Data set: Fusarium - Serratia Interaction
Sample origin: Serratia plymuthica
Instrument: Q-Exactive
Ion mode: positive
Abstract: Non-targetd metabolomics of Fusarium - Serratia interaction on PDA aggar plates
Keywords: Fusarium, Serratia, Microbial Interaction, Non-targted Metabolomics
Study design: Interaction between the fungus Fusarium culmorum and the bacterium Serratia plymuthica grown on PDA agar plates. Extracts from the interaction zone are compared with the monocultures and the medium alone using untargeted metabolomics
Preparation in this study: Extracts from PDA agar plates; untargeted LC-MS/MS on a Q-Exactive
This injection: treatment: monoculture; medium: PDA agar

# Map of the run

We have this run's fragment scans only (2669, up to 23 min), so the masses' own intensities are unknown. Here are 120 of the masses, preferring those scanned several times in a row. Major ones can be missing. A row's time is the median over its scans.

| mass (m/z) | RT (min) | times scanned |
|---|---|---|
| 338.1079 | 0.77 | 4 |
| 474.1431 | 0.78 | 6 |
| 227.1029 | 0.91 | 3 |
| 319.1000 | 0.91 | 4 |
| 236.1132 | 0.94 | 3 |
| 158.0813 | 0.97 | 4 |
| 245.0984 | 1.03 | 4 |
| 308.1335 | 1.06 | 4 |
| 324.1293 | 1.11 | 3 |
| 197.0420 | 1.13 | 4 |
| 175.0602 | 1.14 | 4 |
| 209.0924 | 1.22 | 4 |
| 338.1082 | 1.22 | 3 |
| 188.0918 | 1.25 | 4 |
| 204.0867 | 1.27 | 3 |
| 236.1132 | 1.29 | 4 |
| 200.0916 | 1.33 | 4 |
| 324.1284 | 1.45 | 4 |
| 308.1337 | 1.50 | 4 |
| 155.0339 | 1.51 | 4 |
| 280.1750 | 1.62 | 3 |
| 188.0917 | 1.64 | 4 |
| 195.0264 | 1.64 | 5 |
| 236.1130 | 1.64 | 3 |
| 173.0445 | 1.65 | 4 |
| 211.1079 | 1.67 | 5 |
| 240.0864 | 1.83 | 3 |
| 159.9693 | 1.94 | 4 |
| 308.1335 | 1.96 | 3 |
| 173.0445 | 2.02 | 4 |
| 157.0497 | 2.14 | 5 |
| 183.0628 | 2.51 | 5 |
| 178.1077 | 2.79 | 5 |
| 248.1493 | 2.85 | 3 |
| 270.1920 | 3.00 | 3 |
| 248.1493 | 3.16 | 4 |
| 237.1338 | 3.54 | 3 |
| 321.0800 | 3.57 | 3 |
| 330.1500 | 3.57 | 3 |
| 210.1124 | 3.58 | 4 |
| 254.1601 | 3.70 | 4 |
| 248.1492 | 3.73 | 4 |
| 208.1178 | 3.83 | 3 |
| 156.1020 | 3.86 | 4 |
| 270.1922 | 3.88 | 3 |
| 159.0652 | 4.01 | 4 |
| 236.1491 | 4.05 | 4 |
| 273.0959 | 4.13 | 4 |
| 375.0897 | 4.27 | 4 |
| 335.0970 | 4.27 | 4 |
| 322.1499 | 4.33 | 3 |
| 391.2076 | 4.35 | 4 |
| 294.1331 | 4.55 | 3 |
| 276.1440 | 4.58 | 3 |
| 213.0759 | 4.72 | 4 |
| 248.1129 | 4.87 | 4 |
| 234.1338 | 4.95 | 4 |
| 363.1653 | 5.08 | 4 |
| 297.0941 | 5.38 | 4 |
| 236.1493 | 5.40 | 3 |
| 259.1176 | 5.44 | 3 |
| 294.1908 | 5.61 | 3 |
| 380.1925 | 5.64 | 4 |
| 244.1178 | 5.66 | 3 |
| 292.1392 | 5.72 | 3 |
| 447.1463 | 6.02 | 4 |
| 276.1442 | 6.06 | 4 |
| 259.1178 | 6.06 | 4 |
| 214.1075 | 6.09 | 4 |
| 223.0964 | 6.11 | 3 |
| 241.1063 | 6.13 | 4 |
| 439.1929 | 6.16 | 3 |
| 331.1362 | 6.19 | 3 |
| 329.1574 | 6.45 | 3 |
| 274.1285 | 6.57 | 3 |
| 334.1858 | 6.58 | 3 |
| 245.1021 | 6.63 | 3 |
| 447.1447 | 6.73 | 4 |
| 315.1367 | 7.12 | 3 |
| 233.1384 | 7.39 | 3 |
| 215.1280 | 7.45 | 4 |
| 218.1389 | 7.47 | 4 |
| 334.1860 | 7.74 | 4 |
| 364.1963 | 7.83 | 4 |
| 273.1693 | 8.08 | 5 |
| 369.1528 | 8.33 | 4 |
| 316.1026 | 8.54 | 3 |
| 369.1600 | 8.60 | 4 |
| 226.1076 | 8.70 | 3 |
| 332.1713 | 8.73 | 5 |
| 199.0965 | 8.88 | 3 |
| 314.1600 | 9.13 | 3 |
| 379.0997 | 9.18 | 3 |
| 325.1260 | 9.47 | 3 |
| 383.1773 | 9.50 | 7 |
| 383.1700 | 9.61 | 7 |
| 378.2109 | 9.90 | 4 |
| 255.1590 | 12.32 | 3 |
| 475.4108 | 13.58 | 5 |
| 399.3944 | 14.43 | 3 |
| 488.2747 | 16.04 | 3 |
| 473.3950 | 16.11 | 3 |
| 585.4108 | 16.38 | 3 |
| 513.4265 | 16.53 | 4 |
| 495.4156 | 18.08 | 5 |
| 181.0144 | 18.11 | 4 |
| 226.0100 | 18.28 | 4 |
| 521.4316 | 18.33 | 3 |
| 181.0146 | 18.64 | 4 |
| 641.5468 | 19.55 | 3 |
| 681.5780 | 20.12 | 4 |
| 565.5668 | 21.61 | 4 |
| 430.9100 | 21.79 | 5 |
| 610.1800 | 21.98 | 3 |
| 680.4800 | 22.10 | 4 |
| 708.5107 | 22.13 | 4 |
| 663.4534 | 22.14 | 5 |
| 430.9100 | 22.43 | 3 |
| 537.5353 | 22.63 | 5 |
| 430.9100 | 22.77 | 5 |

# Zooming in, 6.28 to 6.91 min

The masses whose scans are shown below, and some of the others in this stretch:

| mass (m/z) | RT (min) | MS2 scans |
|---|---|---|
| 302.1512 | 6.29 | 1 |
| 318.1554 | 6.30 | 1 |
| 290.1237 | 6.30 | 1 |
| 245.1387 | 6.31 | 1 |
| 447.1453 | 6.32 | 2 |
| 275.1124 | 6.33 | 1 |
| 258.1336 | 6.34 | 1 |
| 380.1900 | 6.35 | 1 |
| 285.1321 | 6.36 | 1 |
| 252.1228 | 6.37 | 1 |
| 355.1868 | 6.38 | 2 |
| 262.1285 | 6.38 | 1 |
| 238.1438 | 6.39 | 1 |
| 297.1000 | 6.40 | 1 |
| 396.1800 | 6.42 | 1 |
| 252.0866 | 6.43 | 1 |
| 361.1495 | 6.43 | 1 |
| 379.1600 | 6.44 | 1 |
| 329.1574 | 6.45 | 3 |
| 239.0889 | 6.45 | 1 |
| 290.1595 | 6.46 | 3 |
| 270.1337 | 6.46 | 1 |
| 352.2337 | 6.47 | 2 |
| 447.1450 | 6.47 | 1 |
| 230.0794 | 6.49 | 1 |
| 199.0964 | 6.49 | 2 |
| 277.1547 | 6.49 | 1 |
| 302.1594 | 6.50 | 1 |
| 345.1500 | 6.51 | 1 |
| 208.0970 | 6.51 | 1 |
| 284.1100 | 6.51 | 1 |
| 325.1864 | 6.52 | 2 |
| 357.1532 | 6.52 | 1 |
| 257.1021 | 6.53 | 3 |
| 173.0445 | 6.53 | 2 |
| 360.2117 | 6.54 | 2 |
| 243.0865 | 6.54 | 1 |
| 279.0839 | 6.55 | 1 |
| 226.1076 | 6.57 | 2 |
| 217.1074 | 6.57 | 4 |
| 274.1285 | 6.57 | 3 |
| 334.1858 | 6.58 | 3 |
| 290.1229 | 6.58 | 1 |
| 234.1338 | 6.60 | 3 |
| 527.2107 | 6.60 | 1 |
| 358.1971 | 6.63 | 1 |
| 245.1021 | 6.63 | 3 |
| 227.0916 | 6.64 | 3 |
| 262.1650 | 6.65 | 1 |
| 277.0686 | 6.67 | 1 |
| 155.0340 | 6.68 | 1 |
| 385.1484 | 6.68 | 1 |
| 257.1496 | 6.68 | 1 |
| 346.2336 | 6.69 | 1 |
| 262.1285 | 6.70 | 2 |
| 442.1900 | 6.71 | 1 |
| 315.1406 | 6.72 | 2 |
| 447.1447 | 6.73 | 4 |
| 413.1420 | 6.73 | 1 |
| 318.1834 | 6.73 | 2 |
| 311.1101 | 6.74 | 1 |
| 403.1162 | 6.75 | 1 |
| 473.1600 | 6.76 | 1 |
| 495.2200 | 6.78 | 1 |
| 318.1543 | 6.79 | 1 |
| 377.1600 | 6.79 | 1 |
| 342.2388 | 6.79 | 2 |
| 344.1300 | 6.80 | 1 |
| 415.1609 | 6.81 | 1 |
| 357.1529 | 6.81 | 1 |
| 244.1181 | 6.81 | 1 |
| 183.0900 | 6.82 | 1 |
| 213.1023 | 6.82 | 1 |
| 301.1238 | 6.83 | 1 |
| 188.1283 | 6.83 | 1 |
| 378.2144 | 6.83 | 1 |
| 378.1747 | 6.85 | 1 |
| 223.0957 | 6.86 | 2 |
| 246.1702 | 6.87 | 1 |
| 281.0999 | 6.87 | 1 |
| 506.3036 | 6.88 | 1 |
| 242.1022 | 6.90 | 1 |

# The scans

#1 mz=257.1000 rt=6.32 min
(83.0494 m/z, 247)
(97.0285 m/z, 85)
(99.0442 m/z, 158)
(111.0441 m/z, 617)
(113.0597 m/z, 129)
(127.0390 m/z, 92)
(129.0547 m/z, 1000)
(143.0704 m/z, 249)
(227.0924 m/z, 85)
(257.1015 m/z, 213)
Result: The ion at 129.0547 would be the monomer if this is a proton-bound dimer. Candidate ion formulas, none certain: C10H18NaO6+ 0.18. Small ions: 143.0704 C7H11O3+, 129.0547 C6H9O3+, 127.0390 C6H7O3+, 113.0597 C6H9O2+, 111.0441 C6H7O2+, 99.0442 C5H7O2+, 83.0494 C5H7O+.

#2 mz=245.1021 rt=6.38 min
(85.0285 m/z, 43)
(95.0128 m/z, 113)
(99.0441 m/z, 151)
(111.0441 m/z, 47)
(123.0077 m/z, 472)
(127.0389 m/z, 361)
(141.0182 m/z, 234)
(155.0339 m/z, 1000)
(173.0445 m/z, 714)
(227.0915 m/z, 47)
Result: C11H17O6+; most likely C11H16O6 as [M+H]+. No structure assigned. Estimated probability 0.84.
Assigned peaks: 85.0285 C4H5O2+; 95.0128 C5H3O2+; 99.0441 C5H7O2+; 111.0441 C6H7O2+; 127.0389 C6H7O3+; 141.0182 C6H5O4+; 155.0339 C7H7O4+ loss of C4H10O2; 173.0445 C7H9O5+ loss of C4H8O; 227.0915 C11H15O5+ loss of H2O

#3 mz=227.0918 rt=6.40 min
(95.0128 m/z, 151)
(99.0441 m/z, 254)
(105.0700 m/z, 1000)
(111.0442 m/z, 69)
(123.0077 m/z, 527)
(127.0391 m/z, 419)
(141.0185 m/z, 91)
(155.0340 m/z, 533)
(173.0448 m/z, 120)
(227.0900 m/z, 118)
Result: Elutes with scan 2, and together they fit one molecule, C11H16O6, as [M+H]+ there and [M+H-H2O]+ here. So this ion is probably C11H15O5+.
Assigned peaks: 95.0128 C5H3O2+; 99.0441 C5H7O2+; 105.0700 C8H9+; 111.0442 C6H7O2+; 127.0391 C6H7O3+; 141.0185 C6H5O4+ loss of C5H10O; 155.0340 C7H7O4+ loss of C4H8O; 173.0448 C7H9O5+ loss of C4H6; 227.0900 C11H15O5+ precursor

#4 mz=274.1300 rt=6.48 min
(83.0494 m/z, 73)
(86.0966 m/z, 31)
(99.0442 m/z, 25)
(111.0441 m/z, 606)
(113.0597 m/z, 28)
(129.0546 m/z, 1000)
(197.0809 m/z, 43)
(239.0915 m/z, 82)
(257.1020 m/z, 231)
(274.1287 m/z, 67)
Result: Ion formula C12H20NO6+; adduct and structure open. Estimated probability 1.00.
Assigned peaks: 83.0494 C5H7O+; 111.0441 C6H7O2+; 129.0546 C6H9O3+; 197.0809 C10H13O4+ loss of C2H7NO2; 239.0915 C12H15O5+ loss of H2O + NH3; 257.1020 C12H17O6+ loss of NH3; 274.1287 C12H20NO6+ precursor

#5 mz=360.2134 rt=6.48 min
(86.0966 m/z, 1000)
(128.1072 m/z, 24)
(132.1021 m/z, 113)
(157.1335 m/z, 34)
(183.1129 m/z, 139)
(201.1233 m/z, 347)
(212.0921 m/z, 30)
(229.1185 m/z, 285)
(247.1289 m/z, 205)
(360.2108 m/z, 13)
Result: C16H30N3O6+; most likely C16H29N3O6 as [M+H]+. No structure assigned. Estimated probability 0.99.
Assigned peaks: 86.0966 C5H12N+; 132.1021 C6H14NO2+; 183.1129 C9H15N2O2+; 201.1233 C9H17N2O3+; 229.1185 C10H17N2O4+; 247.1289 C10H19N2O5+; 360.2108 C16H30N3O6+ precursor
Ranked candidates for C16H29N3O6 [M+H]+: Ile-Asp-Ile, CCC(C)C(N)C(=O)NC(CC(=O)O)C(=O)NC(C(=O)O)C(C)CC: 13%; Leu-Asp-Ile, CCC(C)C(NC(=O)C(CC(=O)O)NC(=O)C(N)CC(C)C)C(=O)O: 8%; Ile-Asp-Leu, CCC(C)C(N)C(=O)NC(CC(=O)O)C(=O)NC(CC(C)C)C(=O)O: 6%; Leu-Asp-Leu, CC(C)CC(N)C(=O)NC(CC(=O)O)C(=O)NC(CC(C)C)C(=O)O: 6%; other: 67%

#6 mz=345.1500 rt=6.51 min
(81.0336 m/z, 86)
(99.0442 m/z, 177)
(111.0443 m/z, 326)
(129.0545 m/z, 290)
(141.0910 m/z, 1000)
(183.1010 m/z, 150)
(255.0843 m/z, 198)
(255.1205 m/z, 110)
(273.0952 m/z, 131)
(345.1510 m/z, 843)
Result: Small ions: 141.0910 C8H13O2+, 111.0443 C6H7O2+, 99.0442 C5H7O2+, 81.0336 C5H5O+.

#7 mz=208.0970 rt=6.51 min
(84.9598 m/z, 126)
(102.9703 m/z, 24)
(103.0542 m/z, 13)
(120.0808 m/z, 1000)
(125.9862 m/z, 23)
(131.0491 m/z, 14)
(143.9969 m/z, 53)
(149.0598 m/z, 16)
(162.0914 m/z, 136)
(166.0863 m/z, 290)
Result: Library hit: N-acetylphenylalanine; C11H13NO3; [M+H]+; CC(=O)NC(Cc1ccccc1)C(=O)O. No standard was run, so an isomer is possible.
Assigned peaks: 103.0542 C8H7+; 120.0808 C8H10N+ phenylalanine immonium; 131.0491 C9H7O+ loss of C2H7NO2; 149.0598 C9H9O2+ loss of C2H5NO; 162.0914 C10H12NO+ loss of CH2O2; 166.0863 C9H12NO2+ loss of C2H2O

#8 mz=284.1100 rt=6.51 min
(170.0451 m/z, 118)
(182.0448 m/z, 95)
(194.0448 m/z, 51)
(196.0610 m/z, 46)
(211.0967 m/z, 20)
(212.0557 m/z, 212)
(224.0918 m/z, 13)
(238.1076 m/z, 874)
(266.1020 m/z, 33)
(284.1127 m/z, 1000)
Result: Tentative composition C13H18NO6+. Estimated probability 0.80.
Assigned peaks: 170.0451 C7H8NO4+; 182.0448 C8H8NO4+; 194.0448 C9H8NO4+ loss of C4H10O2; 196.0610 C9H10NO4+ loss of C4H8O2; 212.0557 C9H10NO5+ loss of C4H8O; 238.1076 C12H16NO4+ loss of CH2O2; 284.1127 C13H18NO6+ precursor

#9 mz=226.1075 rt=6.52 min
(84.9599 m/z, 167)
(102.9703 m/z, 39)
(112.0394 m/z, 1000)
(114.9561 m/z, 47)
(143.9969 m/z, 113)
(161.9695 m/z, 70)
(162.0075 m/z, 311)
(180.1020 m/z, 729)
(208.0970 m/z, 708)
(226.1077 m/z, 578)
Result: C11H16NO4+; most likely C11H15NO4 as [M+H]+. No structure assigned. A better scan would help confirm this. Estimated probability 0.86.
Assigned peaks: 112.0394 C5H6NO2+; 180.1020 C10H14NO2+ loss of CH2O2; 208.0970 C11H14NO3+ loss of H2O; 226.1077 C11H16NO4+ precursor

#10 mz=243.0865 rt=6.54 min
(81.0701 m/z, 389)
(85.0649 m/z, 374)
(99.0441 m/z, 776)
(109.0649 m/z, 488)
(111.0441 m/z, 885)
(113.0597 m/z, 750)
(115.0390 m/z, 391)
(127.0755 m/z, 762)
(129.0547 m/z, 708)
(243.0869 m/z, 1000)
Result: Ion formula C11H15O6+; adduct and structure open. Estimated probability 0.99.
Assigned peaks: 81.0701 C6H9+; 85.0649 C5H9O+; 99.0441 C5H7O2+; 109.0649 C7H9O+; 111.0441 C6H7O2+; 113.0597 C6H9O2+; 115.0390 C5H7O3+; 127.0755 C7H11O2+; 129.0547 C6H9O3+; 243.0869 C11H15O6+ precursor

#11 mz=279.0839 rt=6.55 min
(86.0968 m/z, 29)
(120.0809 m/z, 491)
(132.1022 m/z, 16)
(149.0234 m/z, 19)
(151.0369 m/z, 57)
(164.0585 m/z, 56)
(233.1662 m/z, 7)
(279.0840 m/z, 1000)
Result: Small ions: 120.0809 C8H10N+, 86.0968 C5H12N+.

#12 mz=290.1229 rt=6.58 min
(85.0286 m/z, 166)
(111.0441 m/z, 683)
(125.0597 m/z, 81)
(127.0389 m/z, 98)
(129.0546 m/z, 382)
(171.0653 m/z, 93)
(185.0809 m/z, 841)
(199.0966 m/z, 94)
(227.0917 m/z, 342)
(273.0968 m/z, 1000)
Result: C12H20NO7+; most likely C12H16O7 as [M+NH4]+. No structure assigned. Estimated probability 1.00.
Assigned peaks: 85.0286 C4H5O2+; 111.0441 C6H7O2+; 125.0597 C7H9O2+; 127.0389 C6H7O3+; 129.0546 C6H9O3+; 171.0653 C8H11O4+; 185.0809 C9H13O4+; 199.0966 C10H15O4+ loss of C2H5NO3; 227.0917 C11H15O5+ loss of CH5NO2; 273.0968 C12H17O7+ loss of NH3

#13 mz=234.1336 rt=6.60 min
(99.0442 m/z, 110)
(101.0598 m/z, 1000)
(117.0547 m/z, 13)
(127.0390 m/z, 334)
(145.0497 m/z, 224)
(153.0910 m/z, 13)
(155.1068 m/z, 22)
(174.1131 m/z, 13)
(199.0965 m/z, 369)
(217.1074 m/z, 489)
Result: C10H20NO5+; most likely C10H16O5 as [M+NH4]+. No structure assigned. Estimated probability 0.99.
Assigned peaks: 99.0442 C5H7O2+; 101.0598 C5H9O2+; 127.0390 C6H7O3+; 145.0497 C6H9O4+ loss of C4H11NO; 199.0965 C10H15O4+ loss of H2O + NH3; 217.1074 C10H17O5+ loss of NH3

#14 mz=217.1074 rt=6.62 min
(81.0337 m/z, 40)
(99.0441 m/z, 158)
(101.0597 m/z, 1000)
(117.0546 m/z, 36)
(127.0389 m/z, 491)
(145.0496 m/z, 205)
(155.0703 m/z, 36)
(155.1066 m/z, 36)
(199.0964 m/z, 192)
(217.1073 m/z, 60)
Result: Tentative composition C10H17O5+. Estimated probability 0.51.
Assigned peaks: 99.0441 C5H7O2+; 101.0597 C5H9O2+; 127.0389 C6H7O3+ loss of C4H10O2; 145.0496 C6H9O4+ loss of C4H8O; 199.0964 C10H15O4+ loss of H2O; 217.1073 C10H17O5+ precursor

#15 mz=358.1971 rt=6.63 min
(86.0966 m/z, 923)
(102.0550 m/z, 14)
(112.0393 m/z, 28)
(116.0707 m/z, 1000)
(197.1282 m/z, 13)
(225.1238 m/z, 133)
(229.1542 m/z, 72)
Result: C16H28N3O6+; most likely C16H27N3O6 as [M+H]+. No structure assigned. Estimated probability 0.97. Class: Carboxylic acids and derivatives.
Assigned peaks: 86.0966 C5H12N+; 116.0707 C5H10NO2+; 225.1238 C11H17N2O3+; 229.1542 C11H21N2O3+
Ranked candidates for C16H27N3O6 [M+H]+: CCC(C)C(NC(=O)C(CO)NC(C)=O)C(=O)N1CCCC1C(=O)O (in silico): 12%; other: 88%

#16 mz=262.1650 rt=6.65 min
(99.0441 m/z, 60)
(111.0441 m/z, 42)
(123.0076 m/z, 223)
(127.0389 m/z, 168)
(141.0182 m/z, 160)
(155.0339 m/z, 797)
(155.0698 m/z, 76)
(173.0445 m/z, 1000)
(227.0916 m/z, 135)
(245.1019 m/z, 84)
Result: Small ions: 99.0441 C5H7O2+.

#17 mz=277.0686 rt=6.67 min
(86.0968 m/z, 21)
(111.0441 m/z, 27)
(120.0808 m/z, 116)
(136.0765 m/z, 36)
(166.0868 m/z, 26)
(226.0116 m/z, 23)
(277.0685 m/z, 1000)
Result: Candidate ion formulas, none certain: C9H14ClN4O4+ 0.09. Small ions: 111.0441 C6H7O2+, 86.0968 C5H12N+.

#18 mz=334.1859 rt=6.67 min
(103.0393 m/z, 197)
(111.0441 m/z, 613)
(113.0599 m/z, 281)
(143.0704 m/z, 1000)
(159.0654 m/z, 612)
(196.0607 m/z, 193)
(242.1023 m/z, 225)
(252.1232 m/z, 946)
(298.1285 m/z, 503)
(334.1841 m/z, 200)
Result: Candidate ion formulas, none certain: C15H28NO7+ 0.46. Small ions: 143.0704 C7H11O3+, 113.0599 C6H9O2+, 111.0441 C6H7O2+, 103.0393 C4H7O3+.

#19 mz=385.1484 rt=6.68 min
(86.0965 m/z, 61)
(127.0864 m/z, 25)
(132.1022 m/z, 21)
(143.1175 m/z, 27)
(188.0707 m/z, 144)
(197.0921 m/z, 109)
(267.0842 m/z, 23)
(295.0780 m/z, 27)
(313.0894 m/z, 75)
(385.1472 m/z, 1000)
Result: Small ions: 132.1022 C6H14NO2+, 86.0965 C5H12N+.

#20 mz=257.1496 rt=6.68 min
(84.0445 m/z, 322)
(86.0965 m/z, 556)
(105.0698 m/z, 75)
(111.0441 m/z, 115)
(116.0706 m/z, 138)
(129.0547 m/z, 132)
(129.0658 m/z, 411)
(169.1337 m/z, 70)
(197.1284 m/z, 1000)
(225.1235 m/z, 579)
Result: C12H21N2O4+; most likely C12H20N2O4 as [M+H]+. No structure assigned. Estimated probability 0.97.
Assigned peaks: 84.0445 C4H6NO+; 86.0965 C5H12N+; 105.0698 C8H9+; 111.0441 C6H7O2+; 116.0706 C5H10NO2+; 129.0547 C6H9O3+; 129.0658 C5H9N2O2+; 169.1337 C9H17N2O+ loss of C3H4O3; 197.1284 C10H17N2O2+ loss of C2H4O2; 225.1235 C11H17N2O3+ loss of CH4O

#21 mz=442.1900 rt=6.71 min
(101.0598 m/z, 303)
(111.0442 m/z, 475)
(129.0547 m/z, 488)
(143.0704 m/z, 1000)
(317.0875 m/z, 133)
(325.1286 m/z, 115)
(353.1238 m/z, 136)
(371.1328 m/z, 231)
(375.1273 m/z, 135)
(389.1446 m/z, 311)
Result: Candidate ion formulas, none certain: C17H32NO12+ 0.17. Small ions: 143.0704 C7H11O3+, 129.0547 C6H9O3+, 111.0442 C6H7O2+, 101.0598 C5H9O2+.

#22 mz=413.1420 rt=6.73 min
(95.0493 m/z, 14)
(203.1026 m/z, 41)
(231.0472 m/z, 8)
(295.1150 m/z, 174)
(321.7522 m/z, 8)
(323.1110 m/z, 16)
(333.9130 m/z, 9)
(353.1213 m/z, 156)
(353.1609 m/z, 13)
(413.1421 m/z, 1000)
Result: Losses from the precursor: C2H4O2 to 353.1213. Small ions: 95.0493 C6H7O+.

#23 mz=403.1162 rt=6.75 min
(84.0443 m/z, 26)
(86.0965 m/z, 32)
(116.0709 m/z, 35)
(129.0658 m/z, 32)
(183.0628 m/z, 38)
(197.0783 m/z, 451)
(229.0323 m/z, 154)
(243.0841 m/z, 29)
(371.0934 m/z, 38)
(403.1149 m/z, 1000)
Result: Small ions: 129.0658 C5H9N2O2+, 116.0709 C5H10NO2+, 86.0965 C5H12N+, 84.0443 C4H6NO+.

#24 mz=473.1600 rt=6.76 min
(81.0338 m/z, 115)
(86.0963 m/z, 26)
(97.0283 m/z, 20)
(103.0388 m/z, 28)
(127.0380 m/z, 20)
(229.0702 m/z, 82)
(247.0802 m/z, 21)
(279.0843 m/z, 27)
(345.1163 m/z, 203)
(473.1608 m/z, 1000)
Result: Small ions: 103.0388 C4H7O3+, 86.0963 C5H12N+, 81.0338 C5H5O+.

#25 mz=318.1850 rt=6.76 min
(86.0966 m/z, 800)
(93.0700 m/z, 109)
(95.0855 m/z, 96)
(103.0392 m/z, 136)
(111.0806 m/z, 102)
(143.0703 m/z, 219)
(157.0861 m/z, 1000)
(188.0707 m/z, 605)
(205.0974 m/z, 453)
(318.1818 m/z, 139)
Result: Small ions: 157.0861 C8H13O3+, 143.0703 C7H11O3+, 111.0806 C7H11O+, 103.0392 C4H7O3+, 95.0855 C7H11+, 93.0700 C7H9+, 86.0966 C5H12N+.

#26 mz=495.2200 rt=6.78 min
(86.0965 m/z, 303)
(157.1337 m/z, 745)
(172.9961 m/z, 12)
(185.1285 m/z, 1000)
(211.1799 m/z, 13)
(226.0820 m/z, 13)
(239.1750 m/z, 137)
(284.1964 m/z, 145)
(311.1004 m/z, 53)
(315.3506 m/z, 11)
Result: Small ions: 157.1337 C8H17N2O+, 86.0965 C5H12N+.

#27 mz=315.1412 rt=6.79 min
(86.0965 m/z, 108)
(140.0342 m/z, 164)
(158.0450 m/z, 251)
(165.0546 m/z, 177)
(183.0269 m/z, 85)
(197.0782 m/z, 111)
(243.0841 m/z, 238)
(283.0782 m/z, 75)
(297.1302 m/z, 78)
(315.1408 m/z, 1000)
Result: Losses from the precursor: H2O to 297.1302. Small ions: 140.0342 C6H6NO3+, 86.0965 C5H12N+.

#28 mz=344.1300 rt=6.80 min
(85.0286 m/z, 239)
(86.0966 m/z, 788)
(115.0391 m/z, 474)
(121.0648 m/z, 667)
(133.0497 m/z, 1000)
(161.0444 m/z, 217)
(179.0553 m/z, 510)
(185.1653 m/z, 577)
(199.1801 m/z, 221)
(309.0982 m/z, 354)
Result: Small ions: 121.0648 C8H9O+, 115.0391 C5H7O3+, 86.0966 C5H12N+, 85.0286 C4H5O2+.

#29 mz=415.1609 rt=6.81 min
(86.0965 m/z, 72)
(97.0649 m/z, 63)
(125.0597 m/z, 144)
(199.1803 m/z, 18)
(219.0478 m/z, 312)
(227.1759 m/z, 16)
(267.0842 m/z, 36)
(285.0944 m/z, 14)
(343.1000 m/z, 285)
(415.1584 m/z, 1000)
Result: Small ions: 97.0649 C6H9O+, 86.0965 C5H12N+.

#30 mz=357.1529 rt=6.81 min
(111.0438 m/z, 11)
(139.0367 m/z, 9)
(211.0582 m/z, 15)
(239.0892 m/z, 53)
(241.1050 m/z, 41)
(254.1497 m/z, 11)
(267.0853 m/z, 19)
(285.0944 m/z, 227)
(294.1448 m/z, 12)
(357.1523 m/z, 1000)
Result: Tentative composition C16H22N4NaO4+. Estimated probability 0.51.
Assigned peaks: 111.0438 C6H7O2+; 139.0367 C5H8NaO3+; 211.0582 C9H8N4NaO+; 239.0892 C11H12N4NaO+; 241.1050 C11H14N4NaO+; 254.1497 C12H20N3O3+; 267.0853 C12H12N4NaO2+ loss of C4H10O2; 285.0944 C12H14N4NaO3+ loss of C4H8O; 294.1448 C14H20N3O4+ loss of C2H2NNa; 357.1523 C16H22N4NaO4+ precursor
Ranked candidates for C16H22N4O4 [M+Na]+: CC(C)(CO)OC(=O)N1CCC(n2c(=O)[nH]c3ncccc32)CC1 (in silico): 7%; CCCNC(=O)c1nc2ccccc2n1NC(=O)OC(C)OCC: 3%; other: 90%

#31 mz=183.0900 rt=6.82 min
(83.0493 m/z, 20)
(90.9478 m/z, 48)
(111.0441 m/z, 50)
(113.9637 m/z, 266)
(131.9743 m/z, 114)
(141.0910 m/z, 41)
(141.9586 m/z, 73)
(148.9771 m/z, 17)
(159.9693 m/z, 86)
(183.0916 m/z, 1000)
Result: Small ions: 141.0910 C8H13O2+, 111.0441 C6H7O2+.

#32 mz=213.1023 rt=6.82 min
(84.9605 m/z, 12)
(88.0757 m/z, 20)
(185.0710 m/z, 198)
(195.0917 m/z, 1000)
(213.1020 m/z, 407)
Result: C13H13N2O+; most likely C13H12N2O as [M+H]+. No structure assigned. Estimated probability 0.98.
Assigned peaks: 185.0710 C11H9N2O+ loss of C2H4; 195.0917 C13H11N2+ loss of H2O; 213.1020 C13H13N2O+ precursor
Ranked candidates for C13H12N2O [M+H]+: Cordysinin C, CC(O)c1nccc2c1[nH]c1ccccc12: 14%; 2-(9H-beta-Carbolin-1-yl)ethanol, OCCc1nccc2c1[nH]c1ccccc12: 6%; 1-(1H-perimidin-2-yl)ethanol, CC(O)C1=Nc2cccc3cccc(c23)N1: 4%; 1-(9H-pyrido[3,4-b]indol-3-yl)ethanol, CC(O)c1cc2c(cn1)[nH]c1ccccc12: 3%; other: 73%

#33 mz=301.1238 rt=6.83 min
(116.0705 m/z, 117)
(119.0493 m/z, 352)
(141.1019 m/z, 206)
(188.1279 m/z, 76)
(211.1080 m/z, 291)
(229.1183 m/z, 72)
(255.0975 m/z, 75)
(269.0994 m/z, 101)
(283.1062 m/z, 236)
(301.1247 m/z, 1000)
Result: Unknown.

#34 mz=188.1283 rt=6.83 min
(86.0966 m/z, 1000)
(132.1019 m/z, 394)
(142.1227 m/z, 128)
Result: C9H18NO3+; most likely C9H17NO3 as [M+H]+. No structure assigned. Estimated probability 0.98.
Assigned peaks: 86.0966 C5H12N+; 132.1019 C6H14NO2+ loss of C3H4O; 142.1227 C8H16NO+ loss of CH2O2
Ranked candidates for C9H17NO3 [M+H]+: 4-methyl-2-(propanoylamino)pentanoic acid, CCC(=O)NC(CC(C)C)C(=O)O: 22%; other: 78%

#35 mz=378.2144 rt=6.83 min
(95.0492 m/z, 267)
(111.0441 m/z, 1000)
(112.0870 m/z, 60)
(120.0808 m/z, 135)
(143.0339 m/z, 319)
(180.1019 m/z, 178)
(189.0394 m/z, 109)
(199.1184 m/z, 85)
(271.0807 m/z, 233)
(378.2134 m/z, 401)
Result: Small ions: 120.0808 C8H10N+, 111.0441 C6H7O2+, 95.0492 C6H7O+.

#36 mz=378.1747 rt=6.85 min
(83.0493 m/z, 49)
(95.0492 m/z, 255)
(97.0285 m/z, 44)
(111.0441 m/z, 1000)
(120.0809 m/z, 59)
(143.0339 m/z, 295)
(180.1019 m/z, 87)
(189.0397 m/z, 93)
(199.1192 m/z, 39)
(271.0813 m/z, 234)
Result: Small ions: 120.0809 C8H10N+, 111.0441 C6H7O2+, 95.0492 C6H7O+.

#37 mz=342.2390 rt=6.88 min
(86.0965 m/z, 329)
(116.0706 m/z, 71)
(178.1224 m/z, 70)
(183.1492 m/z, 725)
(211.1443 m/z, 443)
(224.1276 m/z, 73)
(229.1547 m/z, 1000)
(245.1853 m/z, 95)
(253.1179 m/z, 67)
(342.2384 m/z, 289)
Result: [M+H]+ of C17H31N3O4: diprotin A, CCC(C)C(N)C(=O)N1CCCC1C(=O)NC(C(=O)O)C(C)CC, or an isomer much like it. Estimated probability 0.95.
Assigned peaks: 86.0965 C5H12N+; 116.0706 C5H10NO2+; 178.1224 C11H16NO+; 183.1492 C10H19N2O+; 211.1443 C11H19N2O2+; 224.1276 C12H18NO3+; 229.1547 C11H21N2O3+; 245.1853 C12H25N2O3+ loss of C5H7NO; 342.2384 C17H32N3O4+ precursor
Ranked candidates for C17H31N3O4 [M+H]+: diprotin A, CCC(C)C(N)C(=O)N1CCCC1C(=O)NC(C(=O)O)C(C)CC: 19%; Leu-Pro-Ile, CCC(C)C(NC(=O)C1CCCN1C(=O)C(N)CC(C)C)C(=O)O: 7%; Ile-Pro-Leu, CCC(C)C(N)C(=O)N1CCCC1C(=O)NC(CC(C)C)C(=O)O: 6%; Leu-Pro-Leu, CC(C)CC(N)C(=O)N1CCCC1C(=O)NC(CC(C)C)C(=O)O: 5%; other: 63%

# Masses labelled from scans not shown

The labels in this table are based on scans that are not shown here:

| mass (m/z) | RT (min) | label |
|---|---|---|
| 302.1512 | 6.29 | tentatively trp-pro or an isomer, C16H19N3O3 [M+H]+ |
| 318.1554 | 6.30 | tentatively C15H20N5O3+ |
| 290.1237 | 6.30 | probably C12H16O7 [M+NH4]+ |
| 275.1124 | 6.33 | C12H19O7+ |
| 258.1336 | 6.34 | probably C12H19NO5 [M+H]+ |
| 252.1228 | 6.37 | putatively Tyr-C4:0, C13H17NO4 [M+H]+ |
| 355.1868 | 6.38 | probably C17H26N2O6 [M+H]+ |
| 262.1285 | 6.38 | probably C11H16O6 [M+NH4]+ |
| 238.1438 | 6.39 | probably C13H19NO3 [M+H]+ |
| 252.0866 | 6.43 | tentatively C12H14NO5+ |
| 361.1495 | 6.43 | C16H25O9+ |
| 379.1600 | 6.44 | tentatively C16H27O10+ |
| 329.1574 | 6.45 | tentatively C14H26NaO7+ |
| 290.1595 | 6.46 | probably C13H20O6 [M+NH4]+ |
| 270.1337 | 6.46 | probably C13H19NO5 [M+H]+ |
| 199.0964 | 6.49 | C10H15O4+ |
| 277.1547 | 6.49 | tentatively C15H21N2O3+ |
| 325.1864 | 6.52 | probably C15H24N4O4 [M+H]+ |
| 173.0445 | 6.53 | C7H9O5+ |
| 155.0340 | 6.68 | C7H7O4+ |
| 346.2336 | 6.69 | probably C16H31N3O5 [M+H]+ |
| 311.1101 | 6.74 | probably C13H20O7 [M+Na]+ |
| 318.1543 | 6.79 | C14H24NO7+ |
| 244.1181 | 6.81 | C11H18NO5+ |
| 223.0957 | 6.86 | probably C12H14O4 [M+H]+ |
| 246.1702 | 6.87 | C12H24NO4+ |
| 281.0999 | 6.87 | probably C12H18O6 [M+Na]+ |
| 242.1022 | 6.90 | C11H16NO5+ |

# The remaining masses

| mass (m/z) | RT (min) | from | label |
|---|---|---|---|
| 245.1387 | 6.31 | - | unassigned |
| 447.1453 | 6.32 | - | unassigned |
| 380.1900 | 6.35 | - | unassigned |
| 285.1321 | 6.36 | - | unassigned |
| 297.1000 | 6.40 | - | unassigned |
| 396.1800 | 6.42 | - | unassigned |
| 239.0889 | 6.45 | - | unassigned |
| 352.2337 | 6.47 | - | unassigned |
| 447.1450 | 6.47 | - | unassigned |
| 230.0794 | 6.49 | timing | probably [M+Na]+ of the molecule that gives 208.0970 (putatively N-acetylphenylalanine) |
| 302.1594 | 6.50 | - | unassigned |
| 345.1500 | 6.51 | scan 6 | unassigned |
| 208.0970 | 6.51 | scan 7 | putatively N-acetylphenylalanine, C11H13NO3 [M+H]+ |
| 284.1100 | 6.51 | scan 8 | tentatively C13H18NO6+ |
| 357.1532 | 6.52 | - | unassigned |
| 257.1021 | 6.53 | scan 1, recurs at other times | unassigned (perhaps background, or a peak's tail) |
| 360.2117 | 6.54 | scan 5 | probably C16H29N3O6 [M+H]+ |
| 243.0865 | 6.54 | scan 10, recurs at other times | C11H15O6+ (perhaps background, or a peak's tail) |
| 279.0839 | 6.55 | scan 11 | unassigned |
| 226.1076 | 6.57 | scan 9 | probably C11H15NO4 [M+H]+ |
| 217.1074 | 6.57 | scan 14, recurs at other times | tentatively C10H17O5+ (perhaps background, or a peak's tail) |
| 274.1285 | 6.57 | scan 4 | C12H20NO6+ |
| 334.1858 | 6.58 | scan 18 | unassigned |
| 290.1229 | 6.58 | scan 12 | probably C12H16O7 [M+NH4]+ |
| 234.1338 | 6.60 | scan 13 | probably C10H16O5 [M+NH4]+ |
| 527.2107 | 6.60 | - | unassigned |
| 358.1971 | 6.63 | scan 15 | probably C16H27N3O6 [M+H]+ |
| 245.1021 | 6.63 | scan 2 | probably C11H16O6 [M+H]+ |
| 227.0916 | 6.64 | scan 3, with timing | probably [M+H-H2O]+ of the molecule that gives 245.1021 (C11H16O6) |
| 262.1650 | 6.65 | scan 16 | unassigned |
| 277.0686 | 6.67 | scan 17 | unassigned |
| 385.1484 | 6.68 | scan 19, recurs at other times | unassigned (perhaps background, or a peak's tail) |
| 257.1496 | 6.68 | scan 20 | probably C12H20N2O4 [M+H]+ |
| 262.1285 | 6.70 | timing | probably [M+NH4]+ of the molecule that gives 245.1021 (C11H16O6) |
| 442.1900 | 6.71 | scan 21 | unassigned |
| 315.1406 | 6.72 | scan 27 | unassigned |
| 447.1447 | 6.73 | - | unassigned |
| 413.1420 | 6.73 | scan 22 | unassigned |
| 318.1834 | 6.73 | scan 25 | unassigned |
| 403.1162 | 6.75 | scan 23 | unassigned |
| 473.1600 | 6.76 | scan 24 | unassigned |
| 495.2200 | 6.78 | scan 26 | unassigned |
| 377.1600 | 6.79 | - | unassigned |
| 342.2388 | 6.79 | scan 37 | diprotin A or an isomer, C17H31N3O4 [M+H]+ |
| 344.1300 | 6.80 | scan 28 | unassigned |
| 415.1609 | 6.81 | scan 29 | unassigned |
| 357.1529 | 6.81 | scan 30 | tentatively C16H22N4NaO4+ |
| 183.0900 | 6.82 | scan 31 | unassigned |
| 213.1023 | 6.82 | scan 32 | probably C13H12N2O [M+H]+ |
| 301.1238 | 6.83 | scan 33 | unassigned |
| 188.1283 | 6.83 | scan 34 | probably C9H17NO3 [M+H]+ |
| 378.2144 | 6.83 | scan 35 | unassigned |
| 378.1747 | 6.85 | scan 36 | unassigned |
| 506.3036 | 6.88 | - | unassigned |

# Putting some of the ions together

- At 6.51 min, 2 masses probably come from one molecule, putatively N-acetylphenylalanine (C11H13NO3): 208.0970 [M+H]+ and 230.0794 [M+Na]+.
- At 6.63 min, 3 masses probably come from one molecule, C11H16O6: 245.1021 [M+H]+, 262.1285 [M+NH4]+ and 227.0916 [M+H-H2O]+.